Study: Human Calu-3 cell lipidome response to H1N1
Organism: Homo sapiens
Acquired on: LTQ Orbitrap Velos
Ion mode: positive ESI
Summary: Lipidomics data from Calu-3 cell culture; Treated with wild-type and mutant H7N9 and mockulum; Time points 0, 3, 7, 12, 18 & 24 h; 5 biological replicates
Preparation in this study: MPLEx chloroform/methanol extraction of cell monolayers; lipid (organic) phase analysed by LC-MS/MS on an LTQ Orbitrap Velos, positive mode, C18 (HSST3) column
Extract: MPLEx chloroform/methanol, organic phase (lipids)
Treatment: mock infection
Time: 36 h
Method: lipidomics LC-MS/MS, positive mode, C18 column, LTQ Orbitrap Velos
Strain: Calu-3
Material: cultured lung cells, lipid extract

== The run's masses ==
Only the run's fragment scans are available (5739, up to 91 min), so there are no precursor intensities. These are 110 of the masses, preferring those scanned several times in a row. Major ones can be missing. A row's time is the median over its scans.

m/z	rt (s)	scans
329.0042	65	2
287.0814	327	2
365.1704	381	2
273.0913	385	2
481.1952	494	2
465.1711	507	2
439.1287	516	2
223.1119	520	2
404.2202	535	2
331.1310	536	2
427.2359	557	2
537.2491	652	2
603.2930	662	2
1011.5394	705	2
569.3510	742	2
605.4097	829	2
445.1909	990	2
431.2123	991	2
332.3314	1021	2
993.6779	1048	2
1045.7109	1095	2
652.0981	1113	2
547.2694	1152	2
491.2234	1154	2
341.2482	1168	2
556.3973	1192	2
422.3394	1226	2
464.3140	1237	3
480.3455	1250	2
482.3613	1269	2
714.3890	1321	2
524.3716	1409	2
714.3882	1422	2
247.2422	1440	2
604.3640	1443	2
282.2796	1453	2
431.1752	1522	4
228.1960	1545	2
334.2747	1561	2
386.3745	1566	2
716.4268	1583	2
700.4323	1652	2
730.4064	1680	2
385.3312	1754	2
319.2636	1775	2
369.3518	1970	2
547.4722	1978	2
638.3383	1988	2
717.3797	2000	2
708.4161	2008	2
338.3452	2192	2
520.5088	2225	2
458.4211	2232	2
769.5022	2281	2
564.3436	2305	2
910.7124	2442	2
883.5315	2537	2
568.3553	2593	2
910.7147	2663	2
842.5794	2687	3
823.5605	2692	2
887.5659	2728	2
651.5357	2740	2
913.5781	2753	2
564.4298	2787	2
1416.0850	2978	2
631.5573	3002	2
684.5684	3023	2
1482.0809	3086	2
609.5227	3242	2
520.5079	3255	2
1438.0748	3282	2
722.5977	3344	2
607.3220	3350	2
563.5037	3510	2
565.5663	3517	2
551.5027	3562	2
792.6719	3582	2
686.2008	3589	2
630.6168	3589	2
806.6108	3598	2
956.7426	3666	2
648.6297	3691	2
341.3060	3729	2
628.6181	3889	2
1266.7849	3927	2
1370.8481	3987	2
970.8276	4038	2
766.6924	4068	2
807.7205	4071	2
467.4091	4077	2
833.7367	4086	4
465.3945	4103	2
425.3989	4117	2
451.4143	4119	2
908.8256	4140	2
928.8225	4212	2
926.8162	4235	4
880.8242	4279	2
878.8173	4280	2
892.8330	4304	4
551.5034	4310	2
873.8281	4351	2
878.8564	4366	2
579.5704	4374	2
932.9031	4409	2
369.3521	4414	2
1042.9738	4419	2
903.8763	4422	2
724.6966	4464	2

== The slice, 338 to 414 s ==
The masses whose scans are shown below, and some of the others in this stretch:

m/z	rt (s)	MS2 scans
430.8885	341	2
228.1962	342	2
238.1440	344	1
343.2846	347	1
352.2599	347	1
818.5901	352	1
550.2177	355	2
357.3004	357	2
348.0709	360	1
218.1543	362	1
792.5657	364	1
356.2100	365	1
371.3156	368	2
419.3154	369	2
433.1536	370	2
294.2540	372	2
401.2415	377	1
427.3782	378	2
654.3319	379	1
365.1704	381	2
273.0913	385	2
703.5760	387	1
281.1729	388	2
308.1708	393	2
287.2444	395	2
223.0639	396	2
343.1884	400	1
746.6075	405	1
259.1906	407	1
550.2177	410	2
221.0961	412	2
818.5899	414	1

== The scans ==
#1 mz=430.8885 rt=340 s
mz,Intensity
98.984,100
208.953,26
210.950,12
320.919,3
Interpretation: Reads as inorganic or metal-containing ion.

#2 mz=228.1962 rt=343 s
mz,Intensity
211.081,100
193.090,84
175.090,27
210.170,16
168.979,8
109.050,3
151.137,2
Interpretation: Composition C13H26NO2+; not identified further. A better scan would help confirm this. Some main peaks are unassigned, so the spectrum may be mixed.

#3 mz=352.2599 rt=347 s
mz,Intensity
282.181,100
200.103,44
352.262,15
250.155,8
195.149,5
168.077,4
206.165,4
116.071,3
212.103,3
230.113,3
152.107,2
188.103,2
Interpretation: Ion formula probably C19H34N3O3+.
Peaks:
- 352.262 precursor
- 282.181 C14H24N3O3+ loss of C5H10
- 250.155 C13H20N3O2+
- 200.103 C8H14N3O3+
- 195.149 C11H19N2O+
- 168.077 C7H10N3O2+

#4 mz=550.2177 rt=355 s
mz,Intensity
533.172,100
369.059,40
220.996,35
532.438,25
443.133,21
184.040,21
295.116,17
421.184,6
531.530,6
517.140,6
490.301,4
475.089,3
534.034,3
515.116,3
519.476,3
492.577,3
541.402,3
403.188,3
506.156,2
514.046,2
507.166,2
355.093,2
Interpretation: Reads as siloxane background ion. A better scan would help confirm this.

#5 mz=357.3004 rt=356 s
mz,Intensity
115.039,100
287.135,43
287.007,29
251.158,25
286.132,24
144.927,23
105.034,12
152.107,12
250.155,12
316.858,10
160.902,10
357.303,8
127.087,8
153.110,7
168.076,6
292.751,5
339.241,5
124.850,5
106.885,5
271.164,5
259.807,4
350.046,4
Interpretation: C21H41O4+; most likely C21H40O4 as [M+H]+. No structure assigned. Some main peaks are unassigned, so the spectrum may be mixed.

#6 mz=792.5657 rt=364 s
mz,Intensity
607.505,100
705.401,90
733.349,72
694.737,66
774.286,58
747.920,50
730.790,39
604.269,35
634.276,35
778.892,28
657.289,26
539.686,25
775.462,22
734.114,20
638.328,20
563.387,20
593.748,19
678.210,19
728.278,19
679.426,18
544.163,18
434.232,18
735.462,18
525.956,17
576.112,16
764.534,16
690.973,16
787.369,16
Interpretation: Mass differences fit C2H4 to 764.534.

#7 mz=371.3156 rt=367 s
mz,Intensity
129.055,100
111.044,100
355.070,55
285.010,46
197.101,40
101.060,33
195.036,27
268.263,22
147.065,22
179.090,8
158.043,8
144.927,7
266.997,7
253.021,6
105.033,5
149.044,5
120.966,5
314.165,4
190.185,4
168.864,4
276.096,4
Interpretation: Likely Di(2-ethylhexyl) adipate, CCCCC(CC)COC(=O)CCCCC(=O)OCC(CC)CCCC (C22H42O4, [M+H]+). Class: Fatty Acyls. A better scan would help confirm this.
Candidates for C22H42O4 [M+H]+, with the chance of each:
- Di(2-ethylhexyl) adipate, CCCCC(CC)COC(=O)CCCCC(=O)OCC(CC)CCCC: 0.72
- Dioctyl adipate, CCCCCCCCOC(=O)CCCCC(=O)OCCCCCCCC: 0.04
- something else: 0.24
Peaks:
- 147.065 C6H11O4+
- 129.055 C6H9O3+
- 111.044 C6H7O2+
- 105.033 C7H5O+
- 101.060 C5H9O2+

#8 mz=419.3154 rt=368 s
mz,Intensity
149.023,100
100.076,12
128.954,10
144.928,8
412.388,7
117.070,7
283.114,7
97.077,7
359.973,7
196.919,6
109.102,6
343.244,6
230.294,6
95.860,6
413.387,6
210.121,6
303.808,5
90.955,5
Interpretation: By mass alone: 117.070 C9H9+, 109.102 C8H13+, 100.076 C5H10NO+, 97.077 C5H9N2+.

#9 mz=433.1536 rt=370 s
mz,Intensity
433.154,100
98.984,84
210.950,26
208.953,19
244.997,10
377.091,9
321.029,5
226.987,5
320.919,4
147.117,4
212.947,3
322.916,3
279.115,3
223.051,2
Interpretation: Mass differences fit C4H8 to 377.091. By mass alone: 147.117 C11H15+.

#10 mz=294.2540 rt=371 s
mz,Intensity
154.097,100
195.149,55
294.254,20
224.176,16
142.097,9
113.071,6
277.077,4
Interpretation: Ion formula probably C17H32N3O+.
Peaks:
- 294.254 precursor
- 224.176 C12H22N3O+ loss of C5H10
- 195.149 C11H19N2O+ loss of C6H13N
- 154.097 C7H12N3O+
- 142.097 C6H12N3O+
- 113.071 C5H9N2O+

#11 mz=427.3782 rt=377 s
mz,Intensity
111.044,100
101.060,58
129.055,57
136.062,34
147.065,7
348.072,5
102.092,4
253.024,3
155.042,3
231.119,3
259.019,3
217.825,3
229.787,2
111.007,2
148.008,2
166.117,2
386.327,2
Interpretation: Tentative formulas, best first: C26H51O4+ 0.80. If right, neutral C26H50O4, [M+H]+. If C26H51O4+: fragment formulas: 147.065 C6H11O4+, 129.055 C6H9O3+, 111.044 C6H7O2+, 101.060 C5H9O2+.

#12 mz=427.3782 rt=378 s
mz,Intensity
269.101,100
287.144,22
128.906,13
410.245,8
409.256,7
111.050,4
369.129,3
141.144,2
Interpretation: Composition C26H51O4+; not identified further. A better scan would help confirm this. Some main peaks are unassigned, so the spectrum may be mixed.

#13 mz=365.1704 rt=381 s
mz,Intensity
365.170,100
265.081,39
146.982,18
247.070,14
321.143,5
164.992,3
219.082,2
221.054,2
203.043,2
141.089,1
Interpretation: Likely bis(2-butoxyethyl) 2-hydroxyethyl phosphate, CCCCOCCOP(=O)(OCCO)OCCOCCCC (C14H31O7P, [M+Na]+). Class: Organic phosphoric acids and derivatives.
Candidates for C14H31O7P [M+Na]+, with the chance of each:
- bis(2-butoxyethyl) 2-hydroxyethyl phosphate, CCCCOCCOP(=O)(OCCO)OCCOCCCC: 0.74
- something else: 0.26
Peaks:
- 365.170 precursor
- 321.143 C12H27NaO6P+ loss of C2H4O
- 265.081 C8H19NaO6P+
- 247.070 C8H17NaO5P+
- 221.054 C6H15NaO5P+
- 164.992 C2H7NaO5P+
- 146.982 C2H5NaO4P+

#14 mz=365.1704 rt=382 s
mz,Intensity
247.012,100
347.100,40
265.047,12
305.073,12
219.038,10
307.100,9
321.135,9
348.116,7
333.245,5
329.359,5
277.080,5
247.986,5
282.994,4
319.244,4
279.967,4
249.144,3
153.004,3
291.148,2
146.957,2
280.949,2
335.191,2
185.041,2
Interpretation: Composition C14H31NaO7P+; not identified further. A better scan would help confirm this. Some main peaks are unassigned, so the spectrum may be mixed.

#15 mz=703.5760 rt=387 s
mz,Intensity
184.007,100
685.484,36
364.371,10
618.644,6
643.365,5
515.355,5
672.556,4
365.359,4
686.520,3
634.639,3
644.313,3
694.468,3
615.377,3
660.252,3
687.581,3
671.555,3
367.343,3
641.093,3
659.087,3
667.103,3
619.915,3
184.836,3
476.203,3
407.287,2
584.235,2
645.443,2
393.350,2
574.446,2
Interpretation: Ion formula probably C39H80N2O6P+.

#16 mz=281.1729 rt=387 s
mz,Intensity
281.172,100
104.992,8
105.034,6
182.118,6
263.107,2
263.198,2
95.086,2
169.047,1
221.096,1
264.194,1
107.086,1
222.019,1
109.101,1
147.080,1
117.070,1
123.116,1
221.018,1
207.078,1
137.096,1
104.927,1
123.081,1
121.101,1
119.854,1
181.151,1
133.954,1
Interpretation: Ion formula probably C14H26NaO4+. The call may need more than this one scan.

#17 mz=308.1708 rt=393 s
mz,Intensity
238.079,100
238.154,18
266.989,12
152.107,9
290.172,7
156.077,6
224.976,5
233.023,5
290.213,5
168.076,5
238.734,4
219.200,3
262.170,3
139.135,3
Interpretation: By mass alone: 156.077 C6H10N3O2+.

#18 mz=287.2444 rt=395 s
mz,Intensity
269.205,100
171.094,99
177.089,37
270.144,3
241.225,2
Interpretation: Composition C14H31N4O2+; not identified further. A better scan would help confirm this. Some main peaks are unassigned, so the spectrum may be mixed.

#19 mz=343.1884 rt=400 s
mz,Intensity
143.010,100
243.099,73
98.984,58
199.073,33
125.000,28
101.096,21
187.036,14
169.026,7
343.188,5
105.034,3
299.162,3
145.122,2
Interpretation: Tentatively bis(2-butoxyethyl) 2-hydroxyethyl phosphate, CCCCOCCOP(=O)(OCCO)OCCOCCCC (C14H31O7P, [M+H]+).
Candidates for C14H31O7P [M+H]+, with the chance of each:
- bis(2-butoxyethyl) 2-hydroxyethyl phosphate, CCCCOCCOP(=O)(OCCO)OCCOCCCC: 0.63
- CCCCOCCOCCOP(=O)(O)OCCOCCCC (in silico): 0.05
- something else: 0.32
Peaks:
- 343.188 precursor
- 243.099 C8H20O6P+
- 199.073 C6H16O5P+
- 187.036 C4H12O6P+
- 169.026 C4H10O5P+
- 143.010 C2H8O5P+
- 125.000 C2H6O4P+
- 101.096 C6H13O+
- 98.984 H4O4P+

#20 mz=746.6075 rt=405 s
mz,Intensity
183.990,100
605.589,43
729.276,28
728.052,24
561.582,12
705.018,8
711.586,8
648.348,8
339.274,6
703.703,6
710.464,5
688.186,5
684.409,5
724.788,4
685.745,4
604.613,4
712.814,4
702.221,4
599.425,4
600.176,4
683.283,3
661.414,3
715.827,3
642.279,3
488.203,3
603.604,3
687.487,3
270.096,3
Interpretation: Ion formula probably C42H85NO7P+.

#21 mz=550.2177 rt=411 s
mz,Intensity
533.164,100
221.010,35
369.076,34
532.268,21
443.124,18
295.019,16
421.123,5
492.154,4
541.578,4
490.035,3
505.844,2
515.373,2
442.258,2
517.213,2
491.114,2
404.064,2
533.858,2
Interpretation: Reads as siloxane background ion. A better scan would help confirm this.

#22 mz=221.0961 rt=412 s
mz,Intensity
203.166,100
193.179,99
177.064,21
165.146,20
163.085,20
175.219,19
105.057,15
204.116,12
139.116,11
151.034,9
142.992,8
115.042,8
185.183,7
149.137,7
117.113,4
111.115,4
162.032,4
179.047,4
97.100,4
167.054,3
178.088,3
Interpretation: Composition C16H13O+; not identified further. A better scan would help confirm this. Some main peaks are unassigned, so the spectrum may be mixed.

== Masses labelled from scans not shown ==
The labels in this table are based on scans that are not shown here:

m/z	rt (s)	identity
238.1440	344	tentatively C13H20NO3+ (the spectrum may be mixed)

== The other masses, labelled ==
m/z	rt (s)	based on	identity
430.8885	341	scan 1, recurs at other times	probably an inorganic or metal-containing ion (perhaps background, or a peak's tail)
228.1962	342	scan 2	probably C13H26NO2+ (the spectrum may be mixed)
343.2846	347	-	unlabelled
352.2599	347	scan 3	tentatively C19H34N3O3+
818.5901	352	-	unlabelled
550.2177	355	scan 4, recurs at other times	probably a siloxane background ion (perhaps background, or a peak's tail)
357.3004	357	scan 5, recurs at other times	probably C21H40O4 [M+H]+ (the spectrum may be mixed) (perhaps background, or a peak's tail)
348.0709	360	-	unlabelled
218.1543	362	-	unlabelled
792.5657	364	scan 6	unlabelled
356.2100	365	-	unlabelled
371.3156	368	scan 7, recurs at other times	likely Di(2-ethylhexyl) adipate, C22H42O4 [M+H]+, usually a lab contaminant (perhaps background, or a peak's tail)
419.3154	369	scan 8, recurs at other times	unlabelled (perhaps background, or a peak's tail)
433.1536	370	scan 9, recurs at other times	unlabelled (perhaps background, or a peak's tail)
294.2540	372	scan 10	tentatively C17H32N3O+
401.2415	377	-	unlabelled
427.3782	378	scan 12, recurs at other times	probably C26H51O4+ (the spectrum may be mixed) (perhaps background, or a peak's tail)
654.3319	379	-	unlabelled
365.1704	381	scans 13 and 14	likely bis(2-butoxyethyl) 2-hydroxyethyl phosphate, C14H31O7P [M+Na]+, usually a lab contaminant
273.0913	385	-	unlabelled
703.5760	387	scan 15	tentatively C39H80N2O6P+
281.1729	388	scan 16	tentatively C14H26NaO4+
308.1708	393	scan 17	unlabelled
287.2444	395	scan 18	probably C14H31N4O2+ (the spectrum may be mixed)
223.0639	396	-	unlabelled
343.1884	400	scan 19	tentatively bis(2-butoxyethyl) 2-hydroxyethyl phosphate, C14H31O7P [M+H]+, usually a lab contaminant
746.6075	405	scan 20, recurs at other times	tentatively C42H85NO7P+ (perhaps background, or a peak's tail)
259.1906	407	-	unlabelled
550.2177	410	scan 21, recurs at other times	probably a siloxane background ion (perhaps background, or a peak's tail)
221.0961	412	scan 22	probably C16H13O+ (the spectrum may be mixed)
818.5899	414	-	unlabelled